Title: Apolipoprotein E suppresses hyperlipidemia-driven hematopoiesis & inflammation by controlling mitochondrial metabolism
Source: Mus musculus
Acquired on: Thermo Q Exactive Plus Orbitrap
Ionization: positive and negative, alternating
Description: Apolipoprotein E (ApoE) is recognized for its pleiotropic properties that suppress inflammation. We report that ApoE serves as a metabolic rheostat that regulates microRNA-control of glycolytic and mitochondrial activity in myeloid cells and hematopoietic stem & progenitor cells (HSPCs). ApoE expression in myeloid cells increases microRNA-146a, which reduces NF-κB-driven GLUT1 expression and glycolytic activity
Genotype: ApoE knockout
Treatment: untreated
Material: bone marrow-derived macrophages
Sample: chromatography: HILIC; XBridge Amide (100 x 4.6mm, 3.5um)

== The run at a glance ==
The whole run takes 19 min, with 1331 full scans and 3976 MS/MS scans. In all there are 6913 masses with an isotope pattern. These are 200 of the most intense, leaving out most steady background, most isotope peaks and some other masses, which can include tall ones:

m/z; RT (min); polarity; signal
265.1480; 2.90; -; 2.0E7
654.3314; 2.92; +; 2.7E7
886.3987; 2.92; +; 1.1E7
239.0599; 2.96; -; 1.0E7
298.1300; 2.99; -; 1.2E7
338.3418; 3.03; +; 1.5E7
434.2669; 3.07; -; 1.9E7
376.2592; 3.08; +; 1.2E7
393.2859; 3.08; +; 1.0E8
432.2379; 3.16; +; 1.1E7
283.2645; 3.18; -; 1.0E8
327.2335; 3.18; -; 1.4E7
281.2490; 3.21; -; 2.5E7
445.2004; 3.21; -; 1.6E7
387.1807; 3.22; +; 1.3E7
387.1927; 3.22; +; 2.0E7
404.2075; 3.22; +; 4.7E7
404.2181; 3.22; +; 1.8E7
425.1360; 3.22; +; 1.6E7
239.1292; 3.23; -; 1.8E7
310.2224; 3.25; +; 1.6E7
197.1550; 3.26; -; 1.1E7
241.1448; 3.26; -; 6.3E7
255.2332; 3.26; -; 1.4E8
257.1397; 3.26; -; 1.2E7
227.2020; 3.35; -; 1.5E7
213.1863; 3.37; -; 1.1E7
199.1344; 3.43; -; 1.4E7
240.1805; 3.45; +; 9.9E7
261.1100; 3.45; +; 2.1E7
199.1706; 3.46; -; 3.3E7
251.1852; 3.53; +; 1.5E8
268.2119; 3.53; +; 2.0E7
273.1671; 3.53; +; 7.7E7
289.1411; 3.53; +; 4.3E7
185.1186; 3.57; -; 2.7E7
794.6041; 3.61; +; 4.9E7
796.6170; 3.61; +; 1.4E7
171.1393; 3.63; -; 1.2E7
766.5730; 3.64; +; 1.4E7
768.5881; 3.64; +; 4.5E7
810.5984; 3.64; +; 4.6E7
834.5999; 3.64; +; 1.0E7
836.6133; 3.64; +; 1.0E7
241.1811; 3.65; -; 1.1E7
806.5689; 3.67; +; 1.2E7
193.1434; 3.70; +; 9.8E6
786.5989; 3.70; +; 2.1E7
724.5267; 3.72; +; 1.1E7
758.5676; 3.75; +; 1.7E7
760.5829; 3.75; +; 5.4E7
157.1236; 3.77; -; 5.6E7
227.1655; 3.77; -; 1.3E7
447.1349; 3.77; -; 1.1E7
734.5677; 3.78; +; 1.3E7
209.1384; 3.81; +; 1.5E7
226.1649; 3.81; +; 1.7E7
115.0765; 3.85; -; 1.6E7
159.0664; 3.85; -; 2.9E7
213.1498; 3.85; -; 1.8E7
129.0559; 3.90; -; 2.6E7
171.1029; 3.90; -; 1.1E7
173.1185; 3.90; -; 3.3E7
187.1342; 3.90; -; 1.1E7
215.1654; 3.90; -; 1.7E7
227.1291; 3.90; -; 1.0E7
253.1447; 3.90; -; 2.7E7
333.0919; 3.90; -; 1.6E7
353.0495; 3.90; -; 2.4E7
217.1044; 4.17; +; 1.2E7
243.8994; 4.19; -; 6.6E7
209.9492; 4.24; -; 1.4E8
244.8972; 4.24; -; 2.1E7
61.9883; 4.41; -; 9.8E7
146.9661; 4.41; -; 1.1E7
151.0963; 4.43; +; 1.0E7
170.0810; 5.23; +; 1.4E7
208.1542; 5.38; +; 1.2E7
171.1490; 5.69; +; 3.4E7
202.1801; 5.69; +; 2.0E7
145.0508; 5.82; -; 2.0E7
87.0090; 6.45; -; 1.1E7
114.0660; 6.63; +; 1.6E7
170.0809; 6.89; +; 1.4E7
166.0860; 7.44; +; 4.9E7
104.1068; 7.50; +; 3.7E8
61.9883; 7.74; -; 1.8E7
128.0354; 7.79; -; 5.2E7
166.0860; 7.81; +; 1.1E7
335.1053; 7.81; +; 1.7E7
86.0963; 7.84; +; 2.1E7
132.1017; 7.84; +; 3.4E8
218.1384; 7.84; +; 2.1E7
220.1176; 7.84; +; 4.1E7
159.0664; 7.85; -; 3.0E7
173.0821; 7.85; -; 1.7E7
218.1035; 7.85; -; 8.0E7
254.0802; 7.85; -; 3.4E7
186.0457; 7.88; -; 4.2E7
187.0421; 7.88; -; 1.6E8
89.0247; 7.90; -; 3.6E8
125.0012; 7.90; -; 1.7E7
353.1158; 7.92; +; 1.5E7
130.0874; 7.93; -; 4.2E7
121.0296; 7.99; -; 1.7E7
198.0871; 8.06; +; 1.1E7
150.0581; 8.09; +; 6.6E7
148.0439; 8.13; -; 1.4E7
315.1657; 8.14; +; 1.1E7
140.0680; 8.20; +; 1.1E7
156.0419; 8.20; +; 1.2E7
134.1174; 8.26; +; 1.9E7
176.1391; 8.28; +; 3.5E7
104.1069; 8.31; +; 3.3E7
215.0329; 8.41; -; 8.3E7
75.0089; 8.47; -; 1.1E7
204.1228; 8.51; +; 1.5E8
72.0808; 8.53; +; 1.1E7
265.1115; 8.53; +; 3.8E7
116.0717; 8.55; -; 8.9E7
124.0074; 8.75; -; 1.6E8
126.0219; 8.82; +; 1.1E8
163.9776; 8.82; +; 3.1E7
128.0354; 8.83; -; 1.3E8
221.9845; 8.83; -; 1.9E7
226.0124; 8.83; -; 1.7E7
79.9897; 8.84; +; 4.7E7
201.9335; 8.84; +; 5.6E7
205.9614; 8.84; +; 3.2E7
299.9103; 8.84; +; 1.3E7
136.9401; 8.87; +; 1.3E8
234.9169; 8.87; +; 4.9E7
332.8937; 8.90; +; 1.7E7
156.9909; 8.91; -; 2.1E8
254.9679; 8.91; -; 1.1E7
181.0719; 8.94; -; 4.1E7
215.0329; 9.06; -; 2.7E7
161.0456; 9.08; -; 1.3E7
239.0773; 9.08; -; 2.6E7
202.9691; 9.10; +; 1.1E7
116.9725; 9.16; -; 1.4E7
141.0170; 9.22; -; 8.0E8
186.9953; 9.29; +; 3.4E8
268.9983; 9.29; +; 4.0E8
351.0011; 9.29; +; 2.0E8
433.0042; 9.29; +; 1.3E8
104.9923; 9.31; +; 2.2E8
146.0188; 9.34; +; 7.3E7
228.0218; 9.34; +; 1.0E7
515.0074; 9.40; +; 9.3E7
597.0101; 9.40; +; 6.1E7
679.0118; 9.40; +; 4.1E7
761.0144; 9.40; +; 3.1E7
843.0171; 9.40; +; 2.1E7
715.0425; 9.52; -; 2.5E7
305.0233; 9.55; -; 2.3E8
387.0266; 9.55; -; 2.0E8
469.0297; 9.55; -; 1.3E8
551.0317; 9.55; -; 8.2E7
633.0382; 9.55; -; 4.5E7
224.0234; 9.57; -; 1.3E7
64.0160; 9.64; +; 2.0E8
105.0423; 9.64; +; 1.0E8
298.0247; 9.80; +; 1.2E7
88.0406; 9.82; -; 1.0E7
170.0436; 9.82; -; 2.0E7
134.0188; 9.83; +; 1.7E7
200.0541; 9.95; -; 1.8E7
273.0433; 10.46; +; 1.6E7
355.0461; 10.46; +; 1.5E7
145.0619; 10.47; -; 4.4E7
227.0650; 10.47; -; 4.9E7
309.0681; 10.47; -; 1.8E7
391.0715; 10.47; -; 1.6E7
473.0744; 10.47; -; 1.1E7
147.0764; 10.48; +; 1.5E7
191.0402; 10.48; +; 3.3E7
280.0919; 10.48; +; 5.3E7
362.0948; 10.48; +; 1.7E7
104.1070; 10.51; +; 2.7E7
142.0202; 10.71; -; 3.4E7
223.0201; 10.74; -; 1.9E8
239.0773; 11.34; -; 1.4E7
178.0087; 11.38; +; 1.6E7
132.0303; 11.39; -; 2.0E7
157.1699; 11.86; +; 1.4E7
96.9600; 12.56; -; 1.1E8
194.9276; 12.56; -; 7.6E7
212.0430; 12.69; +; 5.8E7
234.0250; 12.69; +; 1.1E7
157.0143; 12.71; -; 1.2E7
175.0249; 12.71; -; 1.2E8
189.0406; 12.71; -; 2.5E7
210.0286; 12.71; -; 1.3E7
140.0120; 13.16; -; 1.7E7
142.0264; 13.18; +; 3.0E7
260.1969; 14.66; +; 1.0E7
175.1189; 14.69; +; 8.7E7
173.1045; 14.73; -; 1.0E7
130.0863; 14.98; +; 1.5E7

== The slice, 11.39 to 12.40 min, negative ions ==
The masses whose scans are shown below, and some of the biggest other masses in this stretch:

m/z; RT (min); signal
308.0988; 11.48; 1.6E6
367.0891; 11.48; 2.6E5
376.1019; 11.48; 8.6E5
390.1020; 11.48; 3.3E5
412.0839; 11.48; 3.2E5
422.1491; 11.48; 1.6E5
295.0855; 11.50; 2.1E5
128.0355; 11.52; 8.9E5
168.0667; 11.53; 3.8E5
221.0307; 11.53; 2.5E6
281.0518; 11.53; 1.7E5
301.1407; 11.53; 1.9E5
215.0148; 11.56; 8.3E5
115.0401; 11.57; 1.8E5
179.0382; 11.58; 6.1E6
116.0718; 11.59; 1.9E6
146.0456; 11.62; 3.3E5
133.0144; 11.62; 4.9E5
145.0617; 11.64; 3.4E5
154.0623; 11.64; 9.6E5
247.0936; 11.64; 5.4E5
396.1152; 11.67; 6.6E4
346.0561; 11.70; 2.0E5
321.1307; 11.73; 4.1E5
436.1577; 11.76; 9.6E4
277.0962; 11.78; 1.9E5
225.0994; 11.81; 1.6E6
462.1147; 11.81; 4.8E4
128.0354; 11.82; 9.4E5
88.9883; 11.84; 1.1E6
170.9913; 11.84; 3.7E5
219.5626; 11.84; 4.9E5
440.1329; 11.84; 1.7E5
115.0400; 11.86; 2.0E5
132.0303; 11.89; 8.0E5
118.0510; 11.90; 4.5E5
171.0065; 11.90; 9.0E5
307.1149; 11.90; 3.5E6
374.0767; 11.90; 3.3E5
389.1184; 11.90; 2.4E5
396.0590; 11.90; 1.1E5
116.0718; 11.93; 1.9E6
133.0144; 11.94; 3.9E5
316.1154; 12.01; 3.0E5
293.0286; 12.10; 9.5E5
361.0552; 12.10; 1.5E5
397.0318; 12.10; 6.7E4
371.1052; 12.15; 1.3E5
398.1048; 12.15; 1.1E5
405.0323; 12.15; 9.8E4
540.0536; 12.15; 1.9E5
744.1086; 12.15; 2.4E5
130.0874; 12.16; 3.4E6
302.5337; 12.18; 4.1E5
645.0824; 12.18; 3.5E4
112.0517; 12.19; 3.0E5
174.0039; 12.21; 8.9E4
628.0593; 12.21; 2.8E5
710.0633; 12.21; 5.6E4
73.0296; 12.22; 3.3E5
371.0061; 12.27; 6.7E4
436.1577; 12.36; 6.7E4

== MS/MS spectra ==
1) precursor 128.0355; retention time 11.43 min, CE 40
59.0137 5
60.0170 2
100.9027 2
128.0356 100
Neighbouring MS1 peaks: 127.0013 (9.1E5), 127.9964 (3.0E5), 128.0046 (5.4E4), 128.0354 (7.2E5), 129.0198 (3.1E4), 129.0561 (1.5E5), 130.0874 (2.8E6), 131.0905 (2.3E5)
Ion formula C5H6NO3-; adduct and structure open.
Annotated peaks: 59.0137 C2H3O2- | 128.0356 C5H6NO3- precursor

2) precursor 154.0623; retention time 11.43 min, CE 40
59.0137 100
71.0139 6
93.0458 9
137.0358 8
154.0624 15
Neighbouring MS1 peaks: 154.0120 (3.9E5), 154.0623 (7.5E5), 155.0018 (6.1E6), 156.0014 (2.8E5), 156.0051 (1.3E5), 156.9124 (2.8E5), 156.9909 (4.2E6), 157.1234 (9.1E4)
C6H9N3O2, seen as [M-H]-; assigned to histidine, NC(Cc1c[nH]cn1)C(=O)O.
Possible structures for C6H9N3O2 [M-H]- (probability): histidine, NC(Cc1c[nH]cn1)C(=O)O (95%) | other (5%)
Annotated peaks: 59.0137 C2H3O2- acetate or sugar cross-ring ion | 71.0139 C3H3O2- | 93.0458 C5H5N2- | 137.0358 C6H5N2O2- | 154.0624 C6H8N3O2- precursor

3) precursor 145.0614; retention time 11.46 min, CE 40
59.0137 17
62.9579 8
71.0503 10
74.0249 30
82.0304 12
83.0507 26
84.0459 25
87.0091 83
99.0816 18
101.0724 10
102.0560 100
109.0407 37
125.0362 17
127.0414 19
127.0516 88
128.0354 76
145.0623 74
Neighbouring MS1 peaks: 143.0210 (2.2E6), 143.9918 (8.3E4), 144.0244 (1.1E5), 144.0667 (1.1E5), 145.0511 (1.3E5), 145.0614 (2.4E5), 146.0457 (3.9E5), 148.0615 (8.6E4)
Formula C5H10N2O3, ion [M-H]-. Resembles Glutamine (N=C(O)CCC(N)C(=O)O) but not peak for peak; possibly an isomer.
Annotated peaks: 59.0137 C2H3O2- | 74.0249 C2H4NO2- | 82.0304 C4H4NO- | 84.0459 C4H6NO- | 87.0091 C3H3O3- | 101.0724 C4H9N2O- | 102.0560 C4H8NO2- | 109.0407 C5H5N2O- | 127.0516 C5H7N2O2- | 128.0354 C5H6NO3- | 145.0623 C5H9N2O3- precursor

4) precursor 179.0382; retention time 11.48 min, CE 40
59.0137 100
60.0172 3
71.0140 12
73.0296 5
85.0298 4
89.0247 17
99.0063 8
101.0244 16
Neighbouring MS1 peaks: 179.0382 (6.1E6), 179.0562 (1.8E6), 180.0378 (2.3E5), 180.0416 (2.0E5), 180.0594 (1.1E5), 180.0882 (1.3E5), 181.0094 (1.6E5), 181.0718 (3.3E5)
Likely formula C6H12O4S ([M-H]-, ion C6H11O4S-). Class: Organooxygen compounds.
Possible structures for C6H12O4S [M-H]- (probability): S5-methyl-5-thio-ribose, CSCC1OC(O)C(O)C1O (22%) | 2-(hydroxymethyl)-5-methylsulfanyloxolane-3,4-diol, CSC1OC(CO)C(O)C1O (12%) | 2-(hydroxymethyl)-5-sulfanyloxane-3,4-diol, OCC1OCC(S)C(O)C1O (3%) | 2-(sulfanylmethyl)oxane-3,4,5-triol, OC1COC(CS)C(O)C1O (in silico) (3%) | other (60%)
Annotated peaks: 59.0137 C2H3O2- | 71.0140 C3H3O2- | 73.0296 C3H5O2- | 85.0298 C4H5O2- | 89.0247 C3H5O3- | 101.0244 C4H5O3-

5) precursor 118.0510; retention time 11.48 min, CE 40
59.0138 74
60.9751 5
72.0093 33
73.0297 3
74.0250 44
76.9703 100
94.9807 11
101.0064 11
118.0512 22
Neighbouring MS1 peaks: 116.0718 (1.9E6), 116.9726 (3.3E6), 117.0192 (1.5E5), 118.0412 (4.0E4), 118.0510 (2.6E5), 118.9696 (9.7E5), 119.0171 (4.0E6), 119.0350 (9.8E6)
Likely formula C4H9NO3 ([M-H]-, ion C4H8NO3-).
Possible structures for C4H9NO3 [M-H]- (probability): .gamma.-Amino-.beta.-hydroxybutyric acid, NCC(O)CC(=O)O (38%) | threonine, CC(O)C(N)C(=O)O (11%) | N-ethoxy-N-hydroxyacetamide, CCON(O)C(C)=O (5%) | N-hydroxy-N-(2-hydroxyethyl)acetamide, CC(=O)N(O)CCO (3%) | other (43%)
Annotated peaks: 59.0138 C2H3O2- | 72.0093 C2H2NO2- | 74.0250 C2H4NO2- | 118.0512 C4H8NO3- precursor

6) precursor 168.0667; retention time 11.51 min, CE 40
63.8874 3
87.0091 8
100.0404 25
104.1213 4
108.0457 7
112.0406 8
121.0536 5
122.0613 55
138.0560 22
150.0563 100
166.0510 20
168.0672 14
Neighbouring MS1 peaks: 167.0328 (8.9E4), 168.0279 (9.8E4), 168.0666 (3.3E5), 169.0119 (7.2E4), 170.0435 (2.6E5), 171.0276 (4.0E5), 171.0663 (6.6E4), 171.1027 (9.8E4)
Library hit: pyridoxine; C8H11NO3; [M-H]-; Cc1ncc(CO)c(CO)c1O. A positional isomer or stereoisomer could give the same spectrum.
Annotated peaks: 108.0457 C6H6NO- | 122.0613 C7H8NO- | 138.0560 C7H8NO2- | 150.0563 C8H8NO2- | 168.0672 C8H10NO3- precursor

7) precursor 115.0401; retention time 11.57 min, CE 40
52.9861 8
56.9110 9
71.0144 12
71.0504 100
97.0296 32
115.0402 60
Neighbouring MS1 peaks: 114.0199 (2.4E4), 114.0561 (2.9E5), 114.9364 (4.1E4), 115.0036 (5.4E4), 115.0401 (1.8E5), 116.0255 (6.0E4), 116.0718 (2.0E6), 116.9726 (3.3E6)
Likely formula C5H8O3 ([M-H]-, ion C5H7O3-).
Possible structures for C5H8O3 [M-H]- (probability): Levulinic acid, CC(=O)CCC(=O)O (17%) | 5-oxopentanoate, O=CCCCC(=O)O (15%) | other (68%)
Annotated peaks: 71.0144 C3H3O2- | 71.0504 C4H7O- | 97.0296 C5H5O2- | 115.0402 C5H7O3- precursor

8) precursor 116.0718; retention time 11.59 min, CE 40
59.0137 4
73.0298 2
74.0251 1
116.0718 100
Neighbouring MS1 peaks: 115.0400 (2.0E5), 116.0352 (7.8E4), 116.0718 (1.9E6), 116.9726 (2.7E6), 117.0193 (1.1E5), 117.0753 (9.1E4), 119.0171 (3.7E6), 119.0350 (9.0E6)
Ion formula C5H10NO2-; adduct and structure open.
Annotated peaks: 59.0137 C2H3O2- | 73.0298 C3H5O2- | 74.0251 C2H4NO2- | 116.0718 C5H10NO2- precursor

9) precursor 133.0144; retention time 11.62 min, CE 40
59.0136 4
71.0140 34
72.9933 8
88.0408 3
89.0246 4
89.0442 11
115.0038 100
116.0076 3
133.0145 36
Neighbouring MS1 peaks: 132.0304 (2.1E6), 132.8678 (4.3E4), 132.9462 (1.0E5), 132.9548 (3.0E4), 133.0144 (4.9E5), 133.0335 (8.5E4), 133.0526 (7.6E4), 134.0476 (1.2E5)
Ion formula C4H5O5-; adduct and structure open. Class: Hydroxy acids and derivatives.
Annotated peaks: 71.0140 C3H3O2- | 72.9933 C2HO3- | 115.0038 C4H3O4- | 133.0145 C4H5O5- precursor

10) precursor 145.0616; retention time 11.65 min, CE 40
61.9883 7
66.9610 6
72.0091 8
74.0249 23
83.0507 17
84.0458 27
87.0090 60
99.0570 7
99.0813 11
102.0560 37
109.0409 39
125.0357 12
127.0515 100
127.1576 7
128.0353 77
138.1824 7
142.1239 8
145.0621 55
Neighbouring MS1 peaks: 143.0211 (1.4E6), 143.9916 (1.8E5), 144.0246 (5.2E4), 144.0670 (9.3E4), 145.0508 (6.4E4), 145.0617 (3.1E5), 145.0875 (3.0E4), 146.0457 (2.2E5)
Ion formula C5H9N2O3-; adduct and structure open.
Annotated peaks: 72.0091 C2H2NO2- | 74.0249 C2H4NO2- | 84.0458 C4H6NO- | 87.0090 C3H3O3- | 99.0570 C4H7N2O- | 102.0560 C4H8NO2- | 109.0409 C5H5N2O- | 127.0515 C5H7N2O2- | 128.0353 C5H6NO3- | 145.0621 C5H9N2O3- precursor

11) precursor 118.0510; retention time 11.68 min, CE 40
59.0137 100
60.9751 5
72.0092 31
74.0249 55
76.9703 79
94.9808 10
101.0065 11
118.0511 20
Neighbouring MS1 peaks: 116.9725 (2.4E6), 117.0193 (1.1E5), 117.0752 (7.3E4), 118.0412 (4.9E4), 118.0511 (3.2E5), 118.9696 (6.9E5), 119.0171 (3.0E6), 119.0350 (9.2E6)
Likely formula C4H9NO3 ([M-H]-, ion C4H8NO3-).
Possible structures for C4H9NO3 [M-H]- (probability): .gamma.-Amino-.beta.-hydroxybutyric acid, NCC(O)CC(=O)O (38%) | threonine, CC(O)C(N)C(=O)O (11%) | N-ethoxy-N-hydroxyacetamide, CCON(O)C(C)=O (5%) | N-hydroxy-N-(2-hydroxyethyl)acetamide, CC(=O)N(O)CCO (3%) | other (43%)
Annotated peaks: 59.0137 C2H3O2- | 72.0092 C2H2NO2- | 74.0249 C2H4NO2- | 118.0511 C4H8NO3- precursor

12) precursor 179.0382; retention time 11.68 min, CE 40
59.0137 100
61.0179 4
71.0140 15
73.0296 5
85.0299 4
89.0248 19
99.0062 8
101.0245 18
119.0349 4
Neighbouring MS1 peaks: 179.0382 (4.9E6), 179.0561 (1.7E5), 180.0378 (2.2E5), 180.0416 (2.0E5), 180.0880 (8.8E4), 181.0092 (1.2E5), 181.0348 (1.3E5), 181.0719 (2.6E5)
Likely formula C6H12O4S ([M-H]-, ion C6H11O4S-). Class: Organooxygen compounds.
Possible structures for C6H12O4S [M-H]- (probability): S5-methyl-5-thio-ribose, CSCC1OC(O)C(O)C1O (22%) | 2-(hydroxymethyl)-5-methylsulfanyloxolane-3,4-diol, CSC1OC(CO)C(O)C1O (12%) | 2-(hydroxymethyl)-5-sulfanyloxane-3,4-diol, OCC1OCC(S)C(O)C1O (3%) | 2-(sulfanylmethyl)oxane-3,4,5-triol, OC1COC(CS)C(O)C1O (in silico) (3%) | other (60%)
Annotated peaks: 59.0137 C2H3O2- | 71.0140 C3H3O2- | 73.0296 C3H5O2- | 85.0299 C4H5O2- | 89.0248 C3H5O3- | 101.0245 C4H5O3- | 119.0349 C4H7O4-

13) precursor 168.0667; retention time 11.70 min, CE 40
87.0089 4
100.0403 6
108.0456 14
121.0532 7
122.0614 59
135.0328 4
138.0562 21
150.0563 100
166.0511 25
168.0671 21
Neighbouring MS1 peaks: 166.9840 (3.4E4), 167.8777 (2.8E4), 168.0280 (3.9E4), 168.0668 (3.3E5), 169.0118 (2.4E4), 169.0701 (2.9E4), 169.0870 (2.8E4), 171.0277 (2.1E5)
C8H11NO3, seen as [M-H]-. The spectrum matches pyridoxine, Cc1ncc(CO)c(CO)c1O (MSI level 2). A positional isomer or stereoisomer could give the same spectrum.
Annotated peaks: 108.0456 C6H6NO- | 122.0614 C7H8NO- | 138.0562 C7H8NO2- | 150.0563 C8H8NO2- | 168.0671 C8H10NO3- precursor

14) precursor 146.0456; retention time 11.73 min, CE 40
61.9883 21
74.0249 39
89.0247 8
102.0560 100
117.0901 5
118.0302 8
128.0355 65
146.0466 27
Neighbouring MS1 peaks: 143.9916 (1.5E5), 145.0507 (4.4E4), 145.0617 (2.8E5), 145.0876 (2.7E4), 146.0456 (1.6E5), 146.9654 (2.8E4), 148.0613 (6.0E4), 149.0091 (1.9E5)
Ion formula C5H8NO4-; adduct and structure open. Class: Carboxylic acids and derivatives.
Annotated peaks: 74.0249 C2H4NO2- | 89.0247 C3H5O3- | 102.0560 C4H8NO2- | 128.0355 C5H6NO3- | 146.0466 C5H8NO4- precursor

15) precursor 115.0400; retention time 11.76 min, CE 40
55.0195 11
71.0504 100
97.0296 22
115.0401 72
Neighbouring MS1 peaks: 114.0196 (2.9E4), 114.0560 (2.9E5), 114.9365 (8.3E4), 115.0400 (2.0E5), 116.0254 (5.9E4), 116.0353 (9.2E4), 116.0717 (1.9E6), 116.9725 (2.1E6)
Ion formula C5H7O3-; adduct and structure open.
Annotated peaks: 55.0195 C3H3O- | 71.0504 C4H7O- | 97.0296 C5H5O2- | 115.0401 C5H7O3- precursor

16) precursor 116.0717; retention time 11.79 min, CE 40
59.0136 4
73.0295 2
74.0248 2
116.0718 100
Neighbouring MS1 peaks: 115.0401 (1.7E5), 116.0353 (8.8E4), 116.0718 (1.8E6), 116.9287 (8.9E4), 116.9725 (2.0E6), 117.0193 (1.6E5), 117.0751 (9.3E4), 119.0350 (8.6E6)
Ion formula C5H10NO2-; adduct and structure open. Class: Carboxylic acids and derivatives.
Annotated peaks: 59.0136 C2H3O2- | 73.0295 C3H5O2- | 74.0248 C2H4NO2- | 116.0718 C5H10NO2- precursor

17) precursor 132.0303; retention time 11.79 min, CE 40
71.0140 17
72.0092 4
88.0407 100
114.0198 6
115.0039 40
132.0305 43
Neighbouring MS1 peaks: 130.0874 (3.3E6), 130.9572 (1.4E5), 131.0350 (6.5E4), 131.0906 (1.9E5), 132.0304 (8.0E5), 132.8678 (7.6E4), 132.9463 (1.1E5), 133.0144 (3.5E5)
C4H7NO4, seen as [M-H]-; assigned to Aspartic acid, NC(CC(=O)O)C(=O)O.
Possible structures for C4H7NO4 [M-H]- (probability): Aspartic acid, NC(CC(=O)O)C(=O)O (97%) | other (3%)
Annotated peaks: 71.0140 C3H3O2- | 88.0407 C3H6NO2- | 114.0198 C4H4NO3- | 115.0039 C4H3O4- | 132.0305 C4H6NO4- precursor

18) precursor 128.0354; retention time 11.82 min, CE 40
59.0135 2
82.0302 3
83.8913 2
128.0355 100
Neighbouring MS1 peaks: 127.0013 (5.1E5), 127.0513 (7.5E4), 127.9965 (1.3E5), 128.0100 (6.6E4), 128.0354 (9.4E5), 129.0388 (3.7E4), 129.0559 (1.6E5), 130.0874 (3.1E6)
Ion formula C5H6NO3-; adduct and structure open.
Annotated peaks: 59.0135 C2H3O2- | 82.0302 C4H4NO- | 128.0355 C5H6NO3- precursor

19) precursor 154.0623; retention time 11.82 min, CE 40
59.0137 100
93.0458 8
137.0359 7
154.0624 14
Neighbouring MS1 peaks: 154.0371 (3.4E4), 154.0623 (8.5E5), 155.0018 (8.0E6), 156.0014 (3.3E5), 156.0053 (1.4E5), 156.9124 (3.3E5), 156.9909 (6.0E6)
C6H9N3O2, seen as [M-H]-; assigned to histidine, NC(Cc1c[nH]cn1)C(=O)O.
Possible structures for C6H9N3O2 [M-H]- (probability): histidine, NC(Cc1c[nH]cn1)C(=O)O (95%) | other (5%)
Annotated peaks: 59.0137 C2H3O2- acetate or sugar cross-ring ion | 93.0458 C5H5N2- | 137.0359 C6H5N2O2- | 154.0624 C6H8N3O2- precursor

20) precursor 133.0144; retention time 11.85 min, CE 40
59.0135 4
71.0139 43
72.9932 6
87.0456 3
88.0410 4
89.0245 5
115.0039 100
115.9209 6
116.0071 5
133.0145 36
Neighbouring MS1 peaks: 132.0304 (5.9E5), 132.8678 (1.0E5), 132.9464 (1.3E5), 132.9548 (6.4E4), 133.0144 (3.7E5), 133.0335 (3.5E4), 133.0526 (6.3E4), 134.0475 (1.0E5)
Ion formula C4H5O5-; adduct and structure open. Class: Hydroxy acids and derivatives.
Annotated peaks: 59.0135 C2H3O2- | 71.0139 C3H3O2- | 72.9932 C2HO3- | 89.0245 C3H5O3- | 115.0039 C4H3O4- | 133.0145 C4H5O5- precursor

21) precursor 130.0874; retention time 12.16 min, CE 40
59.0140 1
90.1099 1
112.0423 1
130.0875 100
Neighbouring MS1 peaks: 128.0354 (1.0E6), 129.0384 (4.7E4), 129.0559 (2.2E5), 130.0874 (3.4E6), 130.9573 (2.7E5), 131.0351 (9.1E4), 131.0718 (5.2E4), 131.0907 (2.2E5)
Ion formula C6H12NO2-; adduct and structure open.

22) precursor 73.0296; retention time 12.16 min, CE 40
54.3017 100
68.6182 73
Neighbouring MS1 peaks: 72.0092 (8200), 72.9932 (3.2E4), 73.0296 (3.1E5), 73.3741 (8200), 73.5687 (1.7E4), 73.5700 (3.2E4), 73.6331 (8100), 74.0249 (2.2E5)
Tentative composition C3H5O2-. A better scan would help confirm this. Some main peaks are unassigned, so the spectrum may be mixed.

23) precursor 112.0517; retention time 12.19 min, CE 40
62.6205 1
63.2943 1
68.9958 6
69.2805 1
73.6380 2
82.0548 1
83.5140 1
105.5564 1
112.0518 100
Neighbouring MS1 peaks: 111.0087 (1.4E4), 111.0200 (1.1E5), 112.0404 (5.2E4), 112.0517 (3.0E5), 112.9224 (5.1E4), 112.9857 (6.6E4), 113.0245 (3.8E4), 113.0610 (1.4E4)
Tentative composition C4H6N3O-.

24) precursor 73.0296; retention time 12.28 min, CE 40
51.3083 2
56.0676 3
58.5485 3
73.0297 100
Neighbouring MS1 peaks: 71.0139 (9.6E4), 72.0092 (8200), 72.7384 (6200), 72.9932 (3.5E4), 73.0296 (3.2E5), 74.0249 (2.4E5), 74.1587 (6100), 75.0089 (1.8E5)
Tentative composition C3H5O2-. A better scan would help confirm this.

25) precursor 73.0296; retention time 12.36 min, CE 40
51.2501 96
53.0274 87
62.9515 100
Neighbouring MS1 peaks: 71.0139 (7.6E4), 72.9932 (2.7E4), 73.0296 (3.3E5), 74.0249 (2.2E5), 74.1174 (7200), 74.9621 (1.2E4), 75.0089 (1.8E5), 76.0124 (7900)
Tentative composition C3H5O2-. A better scan would help confirm this. Some main peaks are unassigned, so the spectrum may be mixed.

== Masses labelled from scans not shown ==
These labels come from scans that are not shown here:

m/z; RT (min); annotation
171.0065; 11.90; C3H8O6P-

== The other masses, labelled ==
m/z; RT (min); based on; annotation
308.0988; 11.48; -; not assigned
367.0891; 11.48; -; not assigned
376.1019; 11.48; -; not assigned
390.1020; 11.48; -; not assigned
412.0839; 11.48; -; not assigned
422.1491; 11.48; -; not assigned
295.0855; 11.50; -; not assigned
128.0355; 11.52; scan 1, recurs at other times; C5H6NO3- (perhaps background, or a peak's tail)
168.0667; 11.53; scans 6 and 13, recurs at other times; putatively pyridoxine, C8H11NO3 [M-H]- (perhaps background, or a peak's tail)
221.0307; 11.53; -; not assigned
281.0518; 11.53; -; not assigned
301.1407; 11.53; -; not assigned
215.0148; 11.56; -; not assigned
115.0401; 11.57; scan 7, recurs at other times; probably C5H8O3 [M-H]- (perhaps background, or a peak's tail)
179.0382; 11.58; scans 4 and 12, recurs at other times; probably C6H12O4S [M-H]- (perhaps background, or a peak's tail)
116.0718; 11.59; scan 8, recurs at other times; C5H10NO2- (perhaps background, or a peak's tail)
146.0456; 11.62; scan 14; C5H8NO4-
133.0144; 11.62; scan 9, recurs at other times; C4H5O5- (perhaps background, or a peak's tail)
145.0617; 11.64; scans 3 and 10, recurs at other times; tentatively Glutamine or an isomer, C5H10N2O3 [M-H]- (perhaps background, or a peak's tail)
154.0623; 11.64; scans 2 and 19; histidine, C6H9N3O2 [M-H]-
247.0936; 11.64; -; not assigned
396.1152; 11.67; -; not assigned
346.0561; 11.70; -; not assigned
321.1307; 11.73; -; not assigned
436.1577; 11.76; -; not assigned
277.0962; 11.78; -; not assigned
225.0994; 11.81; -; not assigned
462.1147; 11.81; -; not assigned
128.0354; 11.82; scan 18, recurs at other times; C5H6NO3- (perhaps background, or a peak's tail)
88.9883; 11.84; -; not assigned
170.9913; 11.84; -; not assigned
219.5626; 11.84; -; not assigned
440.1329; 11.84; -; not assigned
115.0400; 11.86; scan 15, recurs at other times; C5H7O3- (perhaps background, or a peak's tail)
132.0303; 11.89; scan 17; Aspartic acid, C4H7NO4 [M-H]-
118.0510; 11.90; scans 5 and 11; probably C4H9NO3 [M-H]-
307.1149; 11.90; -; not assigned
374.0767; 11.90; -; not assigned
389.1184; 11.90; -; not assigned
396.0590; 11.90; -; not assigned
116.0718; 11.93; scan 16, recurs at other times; C5H10NO2- (perhaps background, or a peak's tail)
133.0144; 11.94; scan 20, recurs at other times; C4H5O5- (perhaps background, or a peak's tail)
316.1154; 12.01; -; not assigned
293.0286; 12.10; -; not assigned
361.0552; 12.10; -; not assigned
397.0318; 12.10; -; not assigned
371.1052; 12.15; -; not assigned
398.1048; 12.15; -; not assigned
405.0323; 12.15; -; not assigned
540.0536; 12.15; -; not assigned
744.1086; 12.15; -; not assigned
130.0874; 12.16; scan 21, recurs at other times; probably C6H12NO2- (perhaps background, or a peak's tail)
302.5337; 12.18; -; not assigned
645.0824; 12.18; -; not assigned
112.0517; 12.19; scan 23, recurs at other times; tentatively C4H6N3O- (perhaps background, or a peak's tail)
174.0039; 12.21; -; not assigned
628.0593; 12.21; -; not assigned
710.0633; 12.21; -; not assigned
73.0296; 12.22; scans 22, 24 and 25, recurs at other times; tentatively C3H5O2- (the spectrum may be mixed) (perhaps background, or a peak's tail)
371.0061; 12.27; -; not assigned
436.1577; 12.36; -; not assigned